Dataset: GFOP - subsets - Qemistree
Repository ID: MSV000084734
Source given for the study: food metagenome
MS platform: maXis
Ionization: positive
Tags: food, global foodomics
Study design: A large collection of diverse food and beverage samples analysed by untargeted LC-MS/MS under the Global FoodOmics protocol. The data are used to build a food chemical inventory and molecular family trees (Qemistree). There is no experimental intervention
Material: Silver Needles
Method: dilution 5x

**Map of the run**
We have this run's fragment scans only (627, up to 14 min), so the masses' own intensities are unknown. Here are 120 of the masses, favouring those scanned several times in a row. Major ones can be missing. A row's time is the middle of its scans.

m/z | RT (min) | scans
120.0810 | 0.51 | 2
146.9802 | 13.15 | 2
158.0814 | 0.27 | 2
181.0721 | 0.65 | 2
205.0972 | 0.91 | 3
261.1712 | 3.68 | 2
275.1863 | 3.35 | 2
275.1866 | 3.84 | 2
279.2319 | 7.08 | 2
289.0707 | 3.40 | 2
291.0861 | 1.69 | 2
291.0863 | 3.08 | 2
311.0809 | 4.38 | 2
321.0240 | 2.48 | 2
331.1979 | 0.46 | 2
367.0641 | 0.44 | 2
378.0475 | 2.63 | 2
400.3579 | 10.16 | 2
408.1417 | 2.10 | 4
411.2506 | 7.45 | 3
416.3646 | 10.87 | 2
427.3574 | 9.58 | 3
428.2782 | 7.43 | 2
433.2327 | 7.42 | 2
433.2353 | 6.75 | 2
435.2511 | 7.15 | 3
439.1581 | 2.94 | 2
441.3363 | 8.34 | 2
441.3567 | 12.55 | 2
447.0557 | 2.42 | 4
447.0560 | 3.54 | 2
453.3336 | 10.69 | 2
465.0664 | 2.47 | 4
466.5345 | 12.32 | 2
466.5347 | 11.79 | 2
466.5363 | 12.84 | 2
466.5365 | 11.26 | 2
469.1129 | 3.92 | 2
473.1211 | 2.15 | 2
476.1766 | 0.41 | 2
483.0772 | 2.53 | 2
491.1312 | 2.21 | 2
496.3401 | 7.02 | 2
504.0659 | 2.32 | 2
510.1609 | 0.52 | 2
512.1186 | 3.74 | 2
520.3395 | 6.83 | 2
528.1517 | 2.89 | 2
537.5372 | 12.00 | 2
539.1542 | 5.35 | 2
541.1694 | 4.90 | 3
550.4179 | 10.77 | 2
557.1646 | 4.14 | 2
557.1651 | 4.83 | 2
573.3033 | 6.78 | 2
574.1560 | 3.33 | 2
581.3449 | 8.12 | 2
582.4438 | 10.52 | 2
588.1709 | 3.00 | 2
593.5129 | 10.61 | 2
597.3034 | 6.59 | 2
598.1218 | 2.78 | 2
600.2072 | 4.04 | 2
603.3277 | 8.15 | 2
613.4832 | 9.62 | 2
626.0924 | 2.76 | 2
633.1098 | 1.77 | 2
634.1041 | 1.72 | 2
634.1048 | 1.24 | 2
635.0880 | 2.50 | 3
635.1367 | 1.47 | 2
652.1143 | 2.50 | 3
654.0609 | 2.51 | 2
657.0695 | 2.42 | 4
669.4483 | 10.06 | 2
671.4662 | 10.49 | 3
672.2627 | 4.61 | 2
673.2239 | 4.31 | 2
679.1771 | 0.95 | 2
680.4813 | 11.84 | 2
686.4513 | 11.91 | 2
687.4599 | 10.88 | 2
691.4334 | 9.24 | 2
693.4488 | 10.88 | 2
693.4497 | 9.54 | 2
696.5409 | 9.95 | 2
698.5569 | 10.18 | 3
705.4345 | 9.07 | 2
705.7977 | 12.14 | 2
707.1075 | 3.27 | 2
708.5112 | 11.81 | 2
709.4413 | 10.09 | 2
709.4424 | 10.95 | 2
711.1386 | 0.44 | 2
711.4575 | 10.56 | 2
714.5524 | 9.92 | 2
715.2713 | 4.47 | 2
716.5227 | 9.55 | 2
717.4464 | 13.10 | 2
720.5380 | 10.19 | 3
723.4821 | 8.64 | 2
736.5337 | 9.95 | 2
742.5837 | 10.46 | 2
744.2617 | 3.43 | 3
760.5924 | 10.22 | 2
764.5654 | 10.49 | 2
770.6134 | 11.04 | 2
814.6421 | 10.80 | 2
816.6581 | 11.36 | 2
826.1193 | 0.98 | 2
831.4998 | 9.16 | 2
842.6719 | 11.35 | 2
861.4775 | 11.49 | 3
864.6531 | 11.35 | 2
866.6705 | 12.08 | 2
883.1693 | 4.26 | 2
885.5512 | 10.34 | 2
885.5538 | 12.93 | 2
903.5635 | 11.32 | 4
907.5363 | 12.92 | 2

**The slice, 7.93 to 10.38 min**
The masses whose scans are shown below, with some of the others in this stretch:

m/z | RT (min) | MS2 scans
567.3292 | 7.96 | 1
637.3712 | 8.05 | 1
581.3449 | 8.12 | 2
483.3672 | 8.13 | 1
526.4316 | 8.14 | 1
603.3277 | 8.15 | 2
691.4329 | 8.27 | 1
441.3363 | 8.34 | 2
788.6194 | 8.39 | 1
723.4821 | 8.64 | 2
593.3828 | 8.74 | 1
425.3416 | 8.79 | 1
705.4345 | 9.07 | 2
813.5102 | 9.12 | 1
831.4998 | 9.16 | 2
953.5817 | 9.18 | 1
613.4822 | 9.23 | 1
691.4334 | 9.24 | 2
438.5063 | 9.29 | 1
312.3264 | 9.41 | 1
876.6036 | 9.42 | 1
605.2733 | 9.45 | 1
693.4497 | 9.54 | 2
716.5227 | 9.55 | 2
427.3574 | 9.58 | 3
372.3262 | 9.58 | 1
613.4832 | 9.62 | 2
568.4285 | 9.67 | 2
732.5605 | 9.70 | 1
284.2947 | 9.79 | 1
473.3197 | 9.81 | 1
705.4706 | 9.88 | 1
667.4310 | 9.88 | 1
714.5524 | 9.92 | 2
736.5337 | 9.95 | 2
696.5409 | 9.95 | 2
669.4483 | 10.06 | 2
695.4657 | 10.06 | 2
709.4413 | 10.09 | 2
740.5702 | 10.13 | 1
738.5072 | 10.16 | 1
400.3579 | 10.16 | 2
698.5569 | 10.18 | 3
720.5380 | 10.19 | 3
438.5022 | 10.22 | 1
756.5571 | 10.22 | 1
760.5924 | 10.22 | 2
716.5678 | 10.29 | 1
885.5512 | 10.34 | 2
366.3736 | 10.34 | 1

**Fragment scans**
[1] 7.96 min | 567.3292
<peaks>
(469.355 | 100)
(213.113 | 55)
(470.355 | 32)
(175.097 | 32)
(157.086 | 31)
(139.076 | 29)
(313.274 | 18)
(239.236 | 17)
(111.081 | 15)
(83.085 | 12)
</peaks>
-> Small ions: 157.086 C8H13O3+, 139.076 C8H11O2+, 83.085 C6H11+.

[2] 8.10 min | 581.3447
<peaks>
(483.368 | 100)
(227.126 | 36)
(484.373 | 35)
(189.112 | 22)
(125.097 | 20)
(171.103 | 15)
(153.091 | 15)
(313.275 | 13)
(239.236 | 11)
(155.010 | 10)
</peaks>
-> Tentatively the lipid PA 25:1;O2 (C28H53O10P, [M+H]+).
Fragment ions:
- 125.097 = C8H13O+
- 153.091 = C9H13O2+
- 155.010 = C3H8O5P+
- 171.103 = C9H15O3+
- 189.112 = C9H17O4+
- 239.236 = C16H31O+
- 313.275 = C19H37O3+
- 483.368 = C28H51O6+

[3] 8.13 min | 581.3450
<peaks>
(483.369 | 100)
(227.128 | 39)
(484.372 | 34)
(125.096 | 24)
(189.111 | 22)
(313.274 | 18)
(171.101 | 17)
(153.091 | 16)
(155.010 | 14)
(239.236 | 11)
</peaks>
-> Tentatively the lipid PA 25:1;O2 (C28H53O10P, [M+H]+).
Fragment ions:
- 125.096 = C8H13O+
- 153.091 = C9H13O2+
- 155.010 = C3H8O5P+
- 171.101 = C9H15O3+
- 227.128 = C12H19O4+
- 239.236 = C16H31O+
- 313.274 = C19H37O3+
- 483.369 = C28H51O6+

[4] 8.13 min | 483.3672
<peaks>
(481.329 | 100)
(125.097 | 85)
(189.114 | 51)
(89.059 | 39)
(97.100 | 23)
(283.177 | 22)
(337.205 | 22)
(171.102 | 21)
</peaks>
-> Small ions: 171.102 C9H15O3+, 125.097 C8H13O+.

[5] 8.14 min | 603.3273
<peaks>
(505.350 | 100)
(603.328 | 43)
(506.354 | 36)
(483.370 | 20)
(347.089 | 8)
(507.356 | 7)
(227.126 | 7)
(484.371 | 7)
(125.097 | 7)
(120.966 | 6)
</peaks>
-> Elutes with scan 2, and the two masses fit one molecule, C28H53O10P, as [M+H]+ there and [M+Na]+ here. Tentatively the lipid PA 25:1;O2 (C28H53O10P, [M+Na]+). Another ion of the same compound would help confirm this.
Fragment ions:
- 125.097 = C8H13O+
- 227.126 = C10H20NaO4+
- 505.350 = C28H50NaO6+
- 603.328 = C28H53NaO10P+ precursor

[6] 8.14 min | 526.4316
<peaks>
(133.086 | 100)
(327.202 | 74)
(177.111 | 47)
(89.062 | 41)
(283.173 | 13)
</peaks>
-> Likely formula C27H56O8 ([M+NH4]+, ion C27H60NO8+).
Fragment ions:
- 327.202 = C14H31O8+
Ranked candidates for C27H56O8 [M+NH4]+:
- CCCCCCCCCCCCCOCCOCCOCCOCCOCCOCCOCCO: 19%
- CCCCCCCCCCCC(C)OCCOCCOCCOCCOCCOCCOCCO (in silico): 10%
- other: 71%

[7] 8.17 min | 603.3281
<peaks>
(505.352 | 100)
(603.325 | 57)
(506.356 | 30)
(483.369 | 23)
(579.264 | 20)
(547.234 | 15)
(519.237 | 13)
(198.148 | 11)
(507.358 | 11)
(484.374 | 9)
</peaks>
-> Appears at about the same time as scan 2, and together they fit one molecule, C28H53O10P, as [M+H]+ there and [M+Na]+ here. That would make the ion C28H53NaO10P+.

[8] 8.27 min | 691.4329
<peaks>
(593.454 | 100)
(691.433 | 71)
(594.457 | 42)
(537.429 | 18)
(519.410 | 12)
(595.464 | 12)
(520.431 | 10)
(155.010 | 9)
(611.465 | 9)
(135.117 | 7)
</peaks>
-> Small ions: 135.117 C10H15+.

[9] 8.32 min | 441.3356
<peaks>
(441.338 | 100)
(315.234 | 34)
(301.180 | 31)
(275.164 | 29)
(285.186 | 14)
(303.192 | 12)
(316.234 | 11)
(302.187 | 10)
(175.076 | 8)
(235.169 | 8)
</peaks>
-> Ion formula probably C29H45O3+.

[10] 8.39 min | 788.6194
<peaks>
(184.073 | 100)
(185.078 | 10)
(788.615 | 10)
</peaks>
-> Lipid: PC 36:1 (C44H86NO8P, [M+H]+). Sum composition; the individual chains are not resolved.
Fragment ions:
- 184.073 = C5H15NO4P+
- 788.615 = C44H87NO8P+ precursor

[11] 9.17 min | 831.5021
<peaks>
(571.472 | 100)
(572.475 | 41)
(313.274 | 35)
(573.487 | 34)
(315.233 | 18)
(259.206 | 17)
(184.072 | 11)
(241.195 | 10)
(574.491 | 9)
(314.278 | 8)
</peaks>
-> Tentatively the lipid PI 34:4 (C43H75O13P, [M+H]+).
Fragment ions:
- 241.195 = C18H25+
- 259.206 = C18H27O+
- 313.274 = C19H37O3+
- 315.233 = C21H31O2+
- 571.472 = C37H63O4+
- 573.487 = C37H65O4+

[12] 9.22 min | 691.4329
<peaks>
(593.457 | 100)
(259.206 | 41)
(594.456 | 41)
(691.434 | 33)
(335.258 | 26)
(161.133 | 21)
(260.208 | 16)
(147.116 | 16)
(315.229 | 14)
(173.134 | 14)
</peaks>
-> Likely formula C39H63O8P ([M+H]+, ion C39H64O8P+). Likely class: Glycerophospholipids.
Fragment ions:
- 161.133 = C12H17+
- 173.134 = C13H17+
- 259.206 = C18H27O+
- 335.258 = C21H35O3+
- 593.457 = C39H61O4+
- 691.434 = C39H64O8P+ precursor

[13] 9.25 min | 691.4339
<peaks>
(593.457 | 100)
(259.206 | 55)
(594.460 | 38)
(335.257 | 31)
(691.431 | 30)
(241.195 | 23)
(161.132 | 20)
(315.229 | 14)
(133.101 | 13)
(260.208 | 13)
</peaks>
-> Likely formula C39H63O8P ([M+H]+, ion C39H64O8P+).
Fragment ions:
- 133.101 = C10H13+
- 161.132 = C12H17+
- 241.195 = C18H25+
- 259.206 = C18H27O+
- 335.257 = C21H35O3+
- 593.457 = C39H61O4+
- 691.431 = C39H64O8P+ precursor

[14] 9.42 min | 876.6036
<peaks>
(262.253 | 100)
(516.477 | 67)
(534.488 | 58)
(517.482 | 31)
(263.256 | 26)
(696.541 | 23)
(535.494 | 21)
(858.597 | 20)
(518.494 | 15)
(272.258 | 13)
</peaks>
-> Tentatively the lipid Hex2Cer 34:2;O3 (C46H85NO14, [M+H]+).
Fragment ions:
- 262.253 = C18H32N+
- 272.258 = C16H34NO2+
- 516.477 = C34H62NO2+
- 518.494 = C34H64NO2+
- 534.488 = C34H64NO3+
- 696.541 = C40H74NO8+
- 858.597 = C46H84NO13+

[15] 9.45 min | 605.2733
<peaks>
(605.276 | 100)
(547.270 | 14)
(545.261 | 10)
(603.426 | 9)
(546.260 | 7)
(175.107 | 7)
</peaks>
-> Ion formula probably C33H42NaO9+.

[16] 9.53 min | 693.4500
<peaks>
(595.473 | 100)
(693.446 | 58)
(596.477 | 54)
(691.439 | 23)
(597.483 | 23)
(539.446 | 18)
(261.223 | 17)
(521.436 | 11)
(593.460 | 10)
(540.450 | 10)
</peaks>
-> Likely formula C39H65O8P ([M+H]+, ion C39H66O8P+).
Fragment ions:
- 261.223 = C18H29O+
- 521.436 = C36H57O2+
- 593.460 = C39H61O4+
- 595.473 = C39H63O4+

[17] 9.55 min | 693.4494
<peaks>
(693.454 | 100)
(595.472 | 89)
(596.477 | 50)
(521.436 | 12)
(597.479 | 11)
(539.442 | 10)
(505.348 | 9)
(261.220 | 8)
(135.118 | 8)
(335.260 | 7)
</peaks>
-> Likely formula C39H65O8P ([M+H]+, ion C39H66O8P+).
Fragment ions:
- 595.472 = C39H63O4+
- 693.454 = C39H66O8P+ precursor

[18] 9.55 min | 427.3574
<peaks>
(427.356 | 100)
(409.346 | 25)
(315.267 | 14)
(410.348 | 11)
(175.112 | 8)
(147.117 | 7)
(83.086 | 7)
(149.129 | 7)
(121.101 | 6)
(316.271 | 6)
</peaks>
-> Ion formula probably C29H47O2+. A better scan would help confirm this.
Fragment ions:
- 83.086 = C6H11+
- 121.101 = C9H13+
- 147.117 = C11H15+
- 175.112 = C12H15O+
- 409.346 = C29H45O+
- 427.356 = C29H47O2+ precursor
Ranked candidates for C29H46O2 [M+H]+:
- 7-Oxostigmasterol, CCC(C=CC(C)C1CCC2C3C(=O)C=C4CC(O)CCC4(C)C3CCC12C)C(C)C: 9%
- CCC(C=CC(C)C1CCC2C3C(O)CC4=CC(=O)CCC4(C)C3CCC12C)C(C)C: 8%
- CC=C(CCC(C)C1CCC2C3C(=O)C=C4CC(O)CCC4(C)C3CCC12C)C(C)C: 7%
- other: 76%

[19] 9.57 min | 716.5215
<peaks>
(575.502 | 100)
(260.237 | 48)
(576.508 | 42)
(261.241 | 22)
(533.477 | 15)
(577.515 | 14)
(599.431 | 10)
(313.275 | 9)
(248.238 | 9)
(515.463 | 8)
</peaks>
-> Fragments are those of a phosphatidylethanolamine. Mass fits PE 34:2, C39H74NO8P, as [M+H]+.
Fragment ions:
- 248.238 = C17H30N+
- 260.237 = C18H30N+
- 313.275 = C19H37O3+
- 515.463 = C38H59+
- 599.431 = C33H62NO6P+•

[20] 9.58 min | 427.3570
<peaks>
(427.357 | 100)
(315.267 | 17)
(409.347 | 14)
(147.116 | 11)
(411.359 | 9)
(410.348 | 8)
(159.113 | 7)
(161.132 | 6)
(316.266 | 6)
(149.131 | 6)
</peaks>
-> Ion formula C29H47O2+; adduct and structure open.

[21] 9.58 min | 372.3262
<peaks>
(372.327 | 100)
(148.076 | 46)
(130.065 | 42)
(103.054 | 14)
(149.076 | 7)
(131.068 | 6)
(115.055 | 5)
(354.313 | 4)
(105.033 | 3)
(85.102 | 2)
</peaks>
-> Likely formula C25H41NO ([M+H]+, ion C25H42NO+).
Fragment ions:
- 85.102 = C6H13+
- 103.054 = C8H7+
- 105.033 = C7H5O+
- 115.055 = C9H7+
- 130.065 = C9H8N+
- 148.076 = C9H10NO+
- 372.327 = C25H42NO+ precursor
Ranked candidates for C25H41NO [M+H]+:
- N-hexadecyl-3-phenylprop-2-enamide, CCCCCCCCCCCCCCCCNC(=O)C=Cc1ccccc1: 21%
- CCCCCCCCCCCCCCCC[N+]([O-])=CC=Cc1ccccc1 (in silico): 15%
- other: 64%

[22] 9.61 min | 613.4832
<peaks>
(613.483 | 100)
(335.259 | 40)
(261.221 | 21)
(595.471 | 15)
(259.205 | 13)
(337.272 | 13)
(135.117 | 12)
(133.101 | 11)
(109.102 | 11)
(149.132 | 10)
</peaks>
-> Likely formula C39H64O5 ([M+H]+, ion C39H65O5+).
Fragment ions:
- 109.102 = C8H13+
- 133.101 = C10H13+
- 135.117 = C10H15+
- 149.132 = C11H17+
- 259.205 = C18H27O+
- 261.221 = C18H29O+
- 335.259 = C21H35O3+
- 595.471 = C39H63O4+
- 613.483 = C39H65O5+ precursor

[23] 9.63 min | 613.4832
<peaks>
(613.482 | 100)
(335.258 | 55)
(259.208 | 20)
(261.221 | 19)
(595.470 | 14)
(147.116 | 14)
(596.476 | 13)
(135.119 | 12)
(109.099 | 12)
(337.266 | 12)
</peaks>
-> Ion formula C39H65O5+; adduct and structure open. A better scan would help confirm this.

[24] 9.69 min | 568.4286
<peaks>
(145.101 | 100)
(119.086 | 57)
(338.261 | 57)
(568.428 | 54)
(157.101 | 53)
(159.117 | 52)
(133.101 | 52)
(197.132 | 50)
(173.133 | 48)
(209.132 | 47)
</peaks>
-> Small ions: 173.133 C13H17+, 159.117 C12H15+, 157.101 C12H13+, 145.101 C11H13+, 133.101 C10H13+, 119.086 C9H11+. Formula candidates: C36H59NO2P+, score 0.08.

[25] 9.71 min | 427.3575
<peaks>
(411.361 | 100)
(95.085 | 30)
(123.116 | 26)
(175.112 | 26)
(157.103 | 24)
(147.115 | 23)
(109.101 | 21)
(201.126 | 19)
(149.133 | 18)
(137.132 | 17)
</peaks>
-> Ion formula probably C29H47O2+.

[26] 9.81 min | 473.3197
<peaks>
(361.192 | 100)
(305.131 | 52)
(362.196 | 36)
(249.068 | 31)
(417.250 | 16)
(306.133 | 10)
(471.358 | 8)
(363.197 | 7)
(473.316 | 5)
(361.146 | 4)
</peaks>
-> Likely formula C29H45O3P ([M+H]+, ion C29H46O3P+).
Fragment ions:
- 249.068 = C13H14O3P+
- 305.131 = C17H22O3P+
- 361.192 = C21H30O3P+
- 473.316 = C29H46O3P+ precursor
Ranked candidates for C29H45O3P [M+H]+:
- CC(C)(C)c1ccc(OP(C)(=O)Oc2ccc(C(C)(C)C)cc2C(C)(C)C)c(C(C)(C)C)c1: 25%
- bis(2,4-ditert-butylphenyl) methyl phosphite, COP(Oc1ccc(C(C)(C)C)cc1C(C)(C)C)Oc1ccc(C(C)(C)C)cc1C(C)(C)C: 14%
- Cc1cc(C(C)(C)C)c(OP(O)Oc2ccc(C(C)(C)C)cc2C(C)(C)C)c(C(C)(C)C)c1: 11%
- other: 50%

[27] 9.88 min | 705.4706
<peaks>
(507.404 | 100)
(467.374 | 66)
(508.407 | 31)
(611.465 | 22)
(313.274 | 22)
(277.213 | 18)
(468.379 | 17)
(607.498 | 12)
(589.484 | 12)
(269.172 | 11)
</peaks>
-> No annotation.

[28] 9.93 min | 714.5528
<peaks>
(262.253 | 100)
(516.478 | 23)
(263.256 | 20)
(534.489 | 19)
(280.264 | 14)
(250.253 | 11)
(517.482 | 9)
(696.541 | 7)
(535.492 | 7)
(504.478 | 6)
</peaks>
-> Tentatively the lipid HexCer 34:2;O3 (C40H75NO9, [M+H]+).
Fragment ions:
- 250.253 = C17H32N+
- 262.253 = C18H32N+
- 280.264 = C18H34NO+
- 504.478 = C33H62NO2+
- 516.478 = C34H62NO2+
- 534.489 = C34H64NO3+
- 696.541 = C40H74NO8+

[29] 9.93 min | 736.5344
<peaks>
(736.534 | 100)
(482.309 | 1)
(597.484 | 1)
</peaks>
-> Appears at about the same time as scan 28, and together they fit one molecule, C40H75NO9, as [M+H]+ there and [M+Na]+ here. Tentatively the lipid HexCer 34:2;O3 (C40H75NO9, [M+Na]+). Another ion of the same compound would help confirm this.
Fragment ions:
- 482.309 = C24H45NNaO7+
- 597.484 = C37H66NaO4+
- 736.534 = C40H75NNaO9+ precursor

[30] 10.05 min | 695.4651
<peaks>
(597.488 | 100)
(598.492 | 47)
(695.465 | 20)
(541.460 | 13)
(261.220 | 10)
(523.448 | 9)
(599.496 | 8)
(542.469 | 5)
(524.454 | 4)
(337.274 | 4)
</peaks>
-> Likely formula C39H67O8P ([M+H]+, ion C39H68O8P+). Likely class: Glycerophospholipids.
Fragment ions:
- 337.274 = C21H37O3+
- 541.460 = C36H61O3+
- 597.488 = C39H65O4+
- 695.465 = C39H68O8P+ precursor

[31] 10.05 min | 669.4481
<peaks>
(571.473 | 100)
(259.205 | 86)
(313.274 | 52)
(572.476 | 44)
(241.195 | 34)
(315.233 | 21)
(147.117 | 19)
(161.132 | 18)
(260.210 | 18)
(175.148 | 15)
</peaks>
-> Likely formula C37H65O8P ([M+H]+, ion C37H66O8P+).
Fragment ions:
- 147.117 = C11H15+
- 161.132 = C12H17+
- 175.148 = C13H19+
- 241.195 = C18H25+
- 259.205 = C18H27O+
- 313.274 = C19H37O3+
- 315.233 = C21H31O2+
- 571.473 = C37H63O4+

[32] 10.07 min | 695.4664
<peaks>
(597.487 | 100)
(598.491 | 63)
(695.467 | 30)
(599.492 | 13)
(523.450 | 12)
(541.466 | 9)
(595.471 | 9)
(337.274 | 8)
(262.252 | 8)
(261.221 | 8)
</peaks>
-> Likely formula C39H67O8P ([M+H]+, ion C39H68O8P+). A better scan would help confirm this.
Fragment ions:
- 261.221 = C18H29O+
- 337.274 = C21H37O3+
- 595.471 = C39H63O4+
- 597.487 = C39H65O4+
- 695.467 = C39H68O8P+ precursor

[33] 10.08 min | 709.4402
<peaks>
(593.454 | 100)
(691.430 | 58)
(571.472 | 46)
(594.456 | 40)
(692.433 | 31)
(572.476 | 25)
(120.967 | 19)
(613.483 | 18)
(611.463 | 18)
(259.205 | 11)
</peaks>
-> Ion formula probably C37H67NaO9P+.

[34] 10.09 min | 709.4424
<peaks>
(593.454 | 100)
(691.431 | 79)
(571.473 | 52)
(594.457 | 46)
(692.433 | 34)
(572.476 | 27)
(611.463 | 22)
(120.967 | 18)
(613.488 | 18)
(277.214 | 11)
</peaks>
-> Ion formula probably C37H67NaO9P+.

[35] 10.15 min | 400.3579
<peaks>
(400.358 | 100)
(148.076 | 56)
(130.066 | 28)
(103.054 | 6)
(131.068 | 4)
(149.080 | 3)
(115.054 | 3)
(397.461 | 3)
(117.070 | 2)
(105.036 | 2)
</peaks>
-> Formula candidates: C27H46NO+, score 0.91. If right, neutral C27H45NO, [M+H]+. Under C27H46NO+: peaks explained: 148.076 C9H10NO+, 130.066 C9H8N+, 115.054 C9H7+, 103.054 C8H7+.

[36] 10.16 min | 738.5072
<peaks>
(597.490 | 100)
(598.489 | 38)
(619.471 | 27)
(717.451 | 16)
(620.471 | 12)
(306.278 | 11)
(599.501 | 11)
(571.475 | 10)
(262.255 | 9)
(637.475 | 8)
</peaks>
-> PE 36:5, C41H72NO8P, [M+H]+; phosphatidylethanolamine by its class-specific fragments.
Fragment ions:
- 571.475 = C37H63O4+
- 597.490 = C39H65O4+
- 619.471 = C34H68O7P+

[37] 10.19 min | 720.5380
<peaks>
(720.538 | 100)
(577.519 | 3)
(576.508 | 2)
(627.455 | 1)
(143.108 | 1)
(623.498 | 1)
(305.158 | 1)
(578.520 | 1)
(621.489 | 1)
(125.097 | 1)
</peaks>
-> [M+Na]+ of HexCer 34:2;O2, C40H75NO8. Another ion of the same compound would help confirm this.
Fragment ions:
- 125.097 = C8H13O+
- 305.158 = C12H26NaO7+
- 720.538 = C40H75NNaO8+ precursor

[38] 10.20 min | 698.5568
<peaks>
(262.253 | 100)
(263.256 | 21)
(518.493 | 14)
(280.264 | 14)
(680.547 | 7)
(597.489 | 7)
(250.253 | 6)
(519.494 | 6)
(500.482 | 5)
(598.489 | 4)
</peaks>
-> Comes out with scan 37, and together they fit one molecule, C40H75NO8, as [M+Na]+ there and [M+H]+ here. That would make the ion C40H76NO8+.
Fragment ions:
- 250.253 = C17H32N+
- 262.253 = C18H32N+
- 280.264 = C18H34NO+
- 500.482 = C34H62NO+
- 518.493 = C34H64NO2+
- 597.489 = C39H65O4+
- 680.547 = C40H74NO7+

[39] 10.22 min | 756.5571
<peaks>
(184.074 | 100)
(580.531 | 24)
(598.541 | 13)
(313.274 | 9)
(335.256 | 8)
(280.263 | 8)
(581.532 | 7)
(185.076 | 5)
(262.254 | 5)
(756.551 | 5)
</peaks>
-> Level 3: PC 34:3 | C42H78NO8P | [M+H]+. Sum composition; the individual chains are not resolved.
Fragment ions:
- 184.074 = C5H15NO4P+
- 262.254 = C18H32N+
- 280.263 = C18H34NO+
- 313.274 = C19H37O3+
- 580.531 = C36H70NO4+
- 598.541 = C36H72NO5+
- 756.551 = C42H79NO8P+ precursor

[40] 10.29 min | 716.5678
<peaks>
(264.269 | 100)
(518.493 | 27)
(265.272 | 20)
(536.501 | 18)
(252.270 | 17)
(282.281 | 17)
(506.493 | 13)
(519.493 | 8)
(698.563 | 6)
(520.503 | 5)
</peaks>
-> Likely formula C40H77NO9 ([M+H]+, ion C40H78NO9+). Likely class: Sphingolipids.
Fragment ions:
- 252.270 = C17H34N+
- 264.269 = C18H34N+
- 282.281 = C18H36NO+
- 506.493 = C33H64NO2+
- 518.493 = C34H64NO2+
- 519.493 = C38H63+

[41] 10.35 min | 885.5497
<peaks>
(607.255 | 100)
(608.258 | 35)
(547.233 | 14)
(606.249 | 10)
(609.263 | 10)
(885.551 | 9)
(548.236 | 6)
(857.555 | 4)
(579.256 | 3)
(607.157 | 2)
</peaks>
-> Likely formula C55H72N4O6 ([M+H]+, ion C55H73N4O6+). Likely class: Tetrapyrroles and derivatives.
Fragment ions:
- 547.233 = C33H31N4O4+
- 606.249 = C35H34N4O6+•
- 607.255 = C35H35N4O6+
- 885.551 = C55H73N4O6+ precursor

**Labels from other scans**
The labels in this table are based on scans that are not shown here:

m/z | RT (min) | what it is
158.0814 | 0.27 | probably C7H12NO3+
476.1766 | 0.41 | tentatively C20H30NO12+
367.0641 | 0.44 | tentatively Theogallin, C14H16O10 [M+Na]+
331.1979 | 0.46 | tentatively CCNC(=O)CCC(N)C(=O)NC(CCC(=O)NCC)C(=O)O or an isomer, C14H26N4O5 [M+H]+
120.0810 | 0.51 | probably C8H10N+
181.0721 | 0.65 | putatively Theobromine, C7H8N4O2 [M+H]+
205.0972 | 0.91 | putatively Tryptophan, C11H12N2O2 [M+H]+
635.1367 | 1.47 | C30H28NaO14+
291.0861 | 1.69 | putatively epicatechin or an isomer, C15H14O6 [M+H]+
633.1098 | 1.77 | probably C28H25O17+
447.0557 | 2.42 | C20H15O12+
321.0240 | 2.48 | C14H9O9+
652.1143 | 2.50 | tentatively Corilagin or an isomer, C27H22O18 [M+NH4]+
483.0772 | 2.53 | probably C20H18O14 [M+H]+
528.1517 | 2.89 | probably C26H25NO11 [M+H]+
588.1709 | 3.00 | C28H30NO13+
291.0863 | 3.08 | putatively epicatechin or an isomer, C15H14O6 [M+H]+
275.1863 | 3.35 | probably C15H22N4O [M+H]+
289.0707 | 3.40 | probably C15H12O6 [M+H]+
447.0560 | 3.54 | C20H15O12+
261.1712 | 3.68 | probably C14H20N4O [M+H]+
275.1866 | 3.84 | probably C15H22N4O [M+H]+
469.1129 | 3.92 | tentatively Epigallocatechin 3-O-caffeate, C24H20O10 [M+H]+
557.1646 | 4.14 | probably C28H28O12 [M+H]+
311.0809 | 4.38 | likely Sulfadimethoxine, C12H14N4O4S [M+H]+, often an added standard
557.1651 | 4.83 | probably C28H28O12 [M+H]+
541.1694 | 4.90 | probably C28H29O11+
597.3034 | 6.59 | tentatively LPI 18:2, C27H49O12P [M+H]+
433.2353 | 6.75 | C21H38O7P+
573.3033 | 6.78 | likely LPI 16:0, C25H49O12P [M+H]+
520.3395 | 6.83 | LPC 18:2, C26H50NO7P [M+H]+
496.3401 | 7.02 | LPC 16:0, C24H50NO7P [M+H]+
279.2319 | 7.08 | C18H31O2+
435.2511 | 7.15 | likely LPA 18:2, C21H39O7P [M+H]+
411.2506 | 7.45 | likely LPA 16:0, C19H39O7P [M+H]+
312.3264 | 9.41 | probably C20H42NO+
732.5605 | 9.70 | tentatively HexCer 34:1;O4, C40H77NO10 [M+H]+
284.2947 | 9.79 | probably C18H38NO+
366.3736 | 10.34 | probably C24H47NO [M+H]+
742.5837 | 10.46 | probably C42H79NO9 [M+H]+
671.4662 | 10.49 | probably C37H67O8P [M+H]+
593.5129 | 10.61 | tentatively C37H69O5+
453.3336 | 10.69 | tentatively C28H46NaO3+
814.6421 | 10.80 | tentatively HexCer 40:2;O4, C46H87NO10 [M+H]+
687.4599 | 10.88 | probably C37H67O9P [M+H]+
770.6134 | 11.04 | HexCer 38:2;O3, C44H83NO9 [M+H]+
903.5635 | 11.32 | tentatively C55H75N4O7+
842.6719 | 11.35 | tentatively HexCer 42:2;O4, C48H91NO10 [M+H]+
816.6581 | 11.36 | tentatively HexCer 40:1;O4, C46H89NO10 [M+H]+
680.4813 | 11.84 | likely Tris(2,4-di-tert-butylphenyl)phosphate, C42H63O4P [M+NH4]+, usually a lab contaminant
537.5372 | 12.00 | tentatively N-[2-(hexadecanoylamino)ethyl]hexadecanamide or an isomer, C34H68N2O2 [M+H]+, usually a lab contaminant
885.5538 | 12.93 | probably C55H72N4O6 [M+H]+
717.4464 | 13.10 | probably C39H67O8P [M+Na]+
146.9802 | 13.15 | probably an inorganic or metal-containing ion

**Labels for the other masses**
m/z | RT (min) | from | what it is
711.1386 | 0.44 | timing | probably [2M+Na]+ of the molecule that gives 367.0641 (tentatively Theogallin)
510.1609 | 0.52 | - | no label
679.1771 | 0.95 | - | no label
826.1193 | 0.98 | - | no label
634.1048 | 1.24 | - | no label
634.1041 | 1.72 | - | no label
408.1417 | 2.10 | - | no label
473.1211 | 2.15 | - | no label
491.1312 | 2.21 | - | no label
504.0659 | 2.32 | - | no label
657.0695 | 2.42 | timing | probably [M+Na]+ of the molecule that gives 652.1143 (tentatively Corilagin or an isomer)
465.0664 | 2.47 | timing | probably [M+H-H2O]+ of the molecule that gives 483.0772 (C20H18O14)
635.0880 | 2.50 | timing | probably [M+H]+ of the molecule that gives 652.1143 (tentatively Corilagin or an isomer)
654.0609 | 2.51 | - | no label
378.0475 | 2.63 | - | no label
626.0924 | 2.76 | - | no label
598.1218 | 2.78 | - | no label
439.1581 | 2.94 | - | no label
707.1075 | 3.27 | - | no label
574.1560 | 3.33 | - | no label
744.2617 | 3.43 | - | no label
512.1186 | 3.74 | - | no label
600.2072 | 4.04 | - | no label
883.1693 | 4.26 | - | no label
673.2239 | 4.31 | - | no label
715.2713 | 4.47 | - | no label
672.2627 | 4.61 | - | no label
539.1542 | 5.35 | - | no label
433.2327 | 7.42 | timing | probably [M+Na]+ of the molecule that gives 411.2506 (likely LPA 16:0)
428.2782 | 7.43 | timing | probably [M+NH4]+ of the molecule that gives 411.2506 (likely LPA 16:0)
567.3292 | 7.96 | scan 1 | no label
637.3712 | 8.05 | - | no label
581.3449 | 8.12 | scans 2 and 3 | tentatively PA 25:1;O2, C28H53O10P [M+H]+
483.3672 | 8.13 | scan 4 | no label
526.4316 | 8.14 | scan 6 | probably C27H56O8 [M+NH4]+
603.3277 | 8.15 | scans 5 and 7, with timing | probably [M+Na]+ of the molecule that gives 581.3449 (tentatively PA 25:1;O2)
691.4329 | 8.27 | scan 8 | no label
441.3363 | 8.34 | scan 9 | tentatively C29H45O3+
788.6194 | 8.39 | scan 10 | PC 36:1, C44H86NO8P [M+H]+
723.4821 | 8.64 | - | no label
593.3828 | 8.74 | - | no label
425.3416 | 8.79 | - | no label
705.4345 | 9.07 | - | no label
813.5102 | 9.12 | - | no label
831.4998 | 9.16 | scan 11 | tentatively PI 34:4, C43H75O13P [M+H]+
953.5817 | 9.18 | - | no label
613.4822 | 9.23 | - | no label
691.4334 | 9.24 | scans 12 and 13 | probably C39H63O8P [M+H]+
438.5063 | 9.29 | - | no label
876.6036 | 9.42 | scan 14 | tentatively Hex2Cer 34:2;O3, C46H85NO14 [M+H]+
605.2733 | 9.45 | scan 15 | tentatively C33H42NaO9+
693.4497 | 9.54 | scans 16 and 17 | probably C39H65O8P [M+H]+
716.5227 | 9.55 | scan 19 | PE 34:2, C39H74NO8P [M+H]+
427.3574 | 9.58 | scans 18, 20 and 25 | tentatively C29H47O2+
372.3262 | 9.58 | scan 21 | probably C25H41NO [M+H]+
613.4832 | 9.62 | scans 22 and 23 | probably C39H64O5 [M+H]+
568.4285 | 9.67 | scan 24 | no label
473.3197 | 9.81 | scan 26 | probably C29H45O3P [M+H]+
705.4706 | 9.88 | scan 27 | no label
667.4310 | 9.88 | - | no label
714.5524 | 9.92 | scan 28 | tentatively HexCer 34:2;O3, C40H75NO9 [M+H]+
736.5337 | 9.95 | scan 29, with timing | probably [M+Na]+ of the molecule that gives 714.5524 (tentatively HexCer 34:2;O3)
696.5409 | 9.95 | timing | probably [M+H-H2O]+ of the molecule that gives 714.5524 (tentatively HexCer 34:2;O3)
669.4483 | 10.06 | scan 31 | probably C37H65O8P [M+H]+
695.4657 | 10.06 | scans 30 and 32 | probably C39H67O8P [M+H]+
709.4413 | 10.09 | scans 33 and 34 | tentatively C37H67NaO9P+
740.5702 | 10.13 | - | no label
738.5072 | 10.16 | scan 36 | PE 36:5, C41H72NO8P [M+H]+
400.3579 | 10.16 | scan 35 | no label
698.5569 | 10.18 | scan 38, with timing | probably [M+H]+ of the molecule that gives 720.5380 (likely HexCer 34:2;O2)
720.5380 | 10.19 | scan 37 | likely HexCer 34:2;O2, C40H75NO8 [M+Na]+
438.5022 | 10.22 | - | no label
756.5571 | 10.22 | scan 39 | PC 34:3, C42H78NO8P [M+H]+
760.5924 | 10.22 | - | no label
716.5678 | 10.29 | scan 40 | probably C40H77NO9 [M+H]+
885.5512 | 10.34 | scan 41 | probably C55H72N4O6 [M+H]+
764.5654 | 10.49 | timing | probably [M+Na]+ of the molecule that gives 742.5837 (C42H79NO9)
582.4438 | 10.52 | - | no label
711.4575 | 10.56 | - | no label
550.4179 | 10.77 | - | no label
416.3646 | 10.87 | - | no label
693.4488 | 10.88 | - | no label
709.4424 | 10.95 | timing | probably [M+Na]+ of the molecule that gives 687.4599 (C37H67O9P)
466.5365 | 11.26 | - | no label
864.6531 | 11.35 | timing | probably [M+Na]+ of the molecule that gives 842.6719 (tentatively HexCer 42:2;O4)
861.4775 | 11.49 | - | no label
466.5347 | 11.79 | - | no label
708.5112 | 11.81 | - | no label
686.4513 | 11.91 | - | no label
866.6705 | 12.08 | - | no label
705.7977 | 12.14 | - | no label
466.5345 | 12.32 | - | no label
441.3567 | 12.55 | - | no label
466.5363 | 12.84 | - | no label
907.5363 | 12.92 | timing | probably [M+Na]+ of the molecule that gives 885.5538 (C55H72N4O6)

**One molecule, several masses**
- At 0.44 min, 2 masses probably come from one molecule, tentatively Theogallin (C14H16O10): 367.0641 [M+Na]+ and 711.1386 [2M+Na]+.
- At 2.50 min, 3 masses probably come from one molecule, tentatively Corilagin or an isomer (C27H22O18): 652.1143 [M+NH4]+, 635.0880 [M+H]+ and 657.0695 [M+Na]+.
- At 2.53 min, 2 masses probably come from one molecule, C20H18O14: 483.0772 [M+H]+ and 465.0664 [M+H-H2O]+.
- At 7.45 min, 3 masses probably come from one molecule, likely LPA 16:0 (C19H39O7P): 411.2506 [M+H]+, 433.2327 [M+Na]+ and 428.2782 [M+NH4]+.
- At 8.12 min, 2 masses probably come from one molecule, tentatively PA 25:1;O2 (C28H53O10P): 581.3449 [M+H]+ and 603.3277 [M+Na]+.
- At 9.92 min, 3 masses probably come from one molecule, tentatively HexCer 34:2;O3 (C40H75NO9): 714.5524 [M+H]+, 736.5337 [M+Na]+ and 696.5409 [M+H-H2O]+.
- At 10.19 min, 2 masses probably come from one molecule, likely HexCer 34:2;O2 (C40H75NO8): 720.5380 [M+Na]+ and 698.5569 [M+H]+.
- At 10.46 min, 2 masses probably come from one molecule, C42H79NO9: 742.5837 [M+H]+ and 764.5654 [M+Na]+.
- At 10.88 min, 2 masses probably come from one molecule, C37H67O9P: 687.4599 [M+H]+ and 709.4424 [M+Na]+.
- At 11.35 min, 2 masses probably come from one molecule, tentatively HexCer 42:2;O4 (C48H91NO10): 842.6719 [M+H]+ and 864.6531 [M+Na]+.
- At 12.93 min, 2 masses probably come from one molecule, C55H72N4O6: 885.5538 [M+H]+ and 907.5363 [M+Na]+.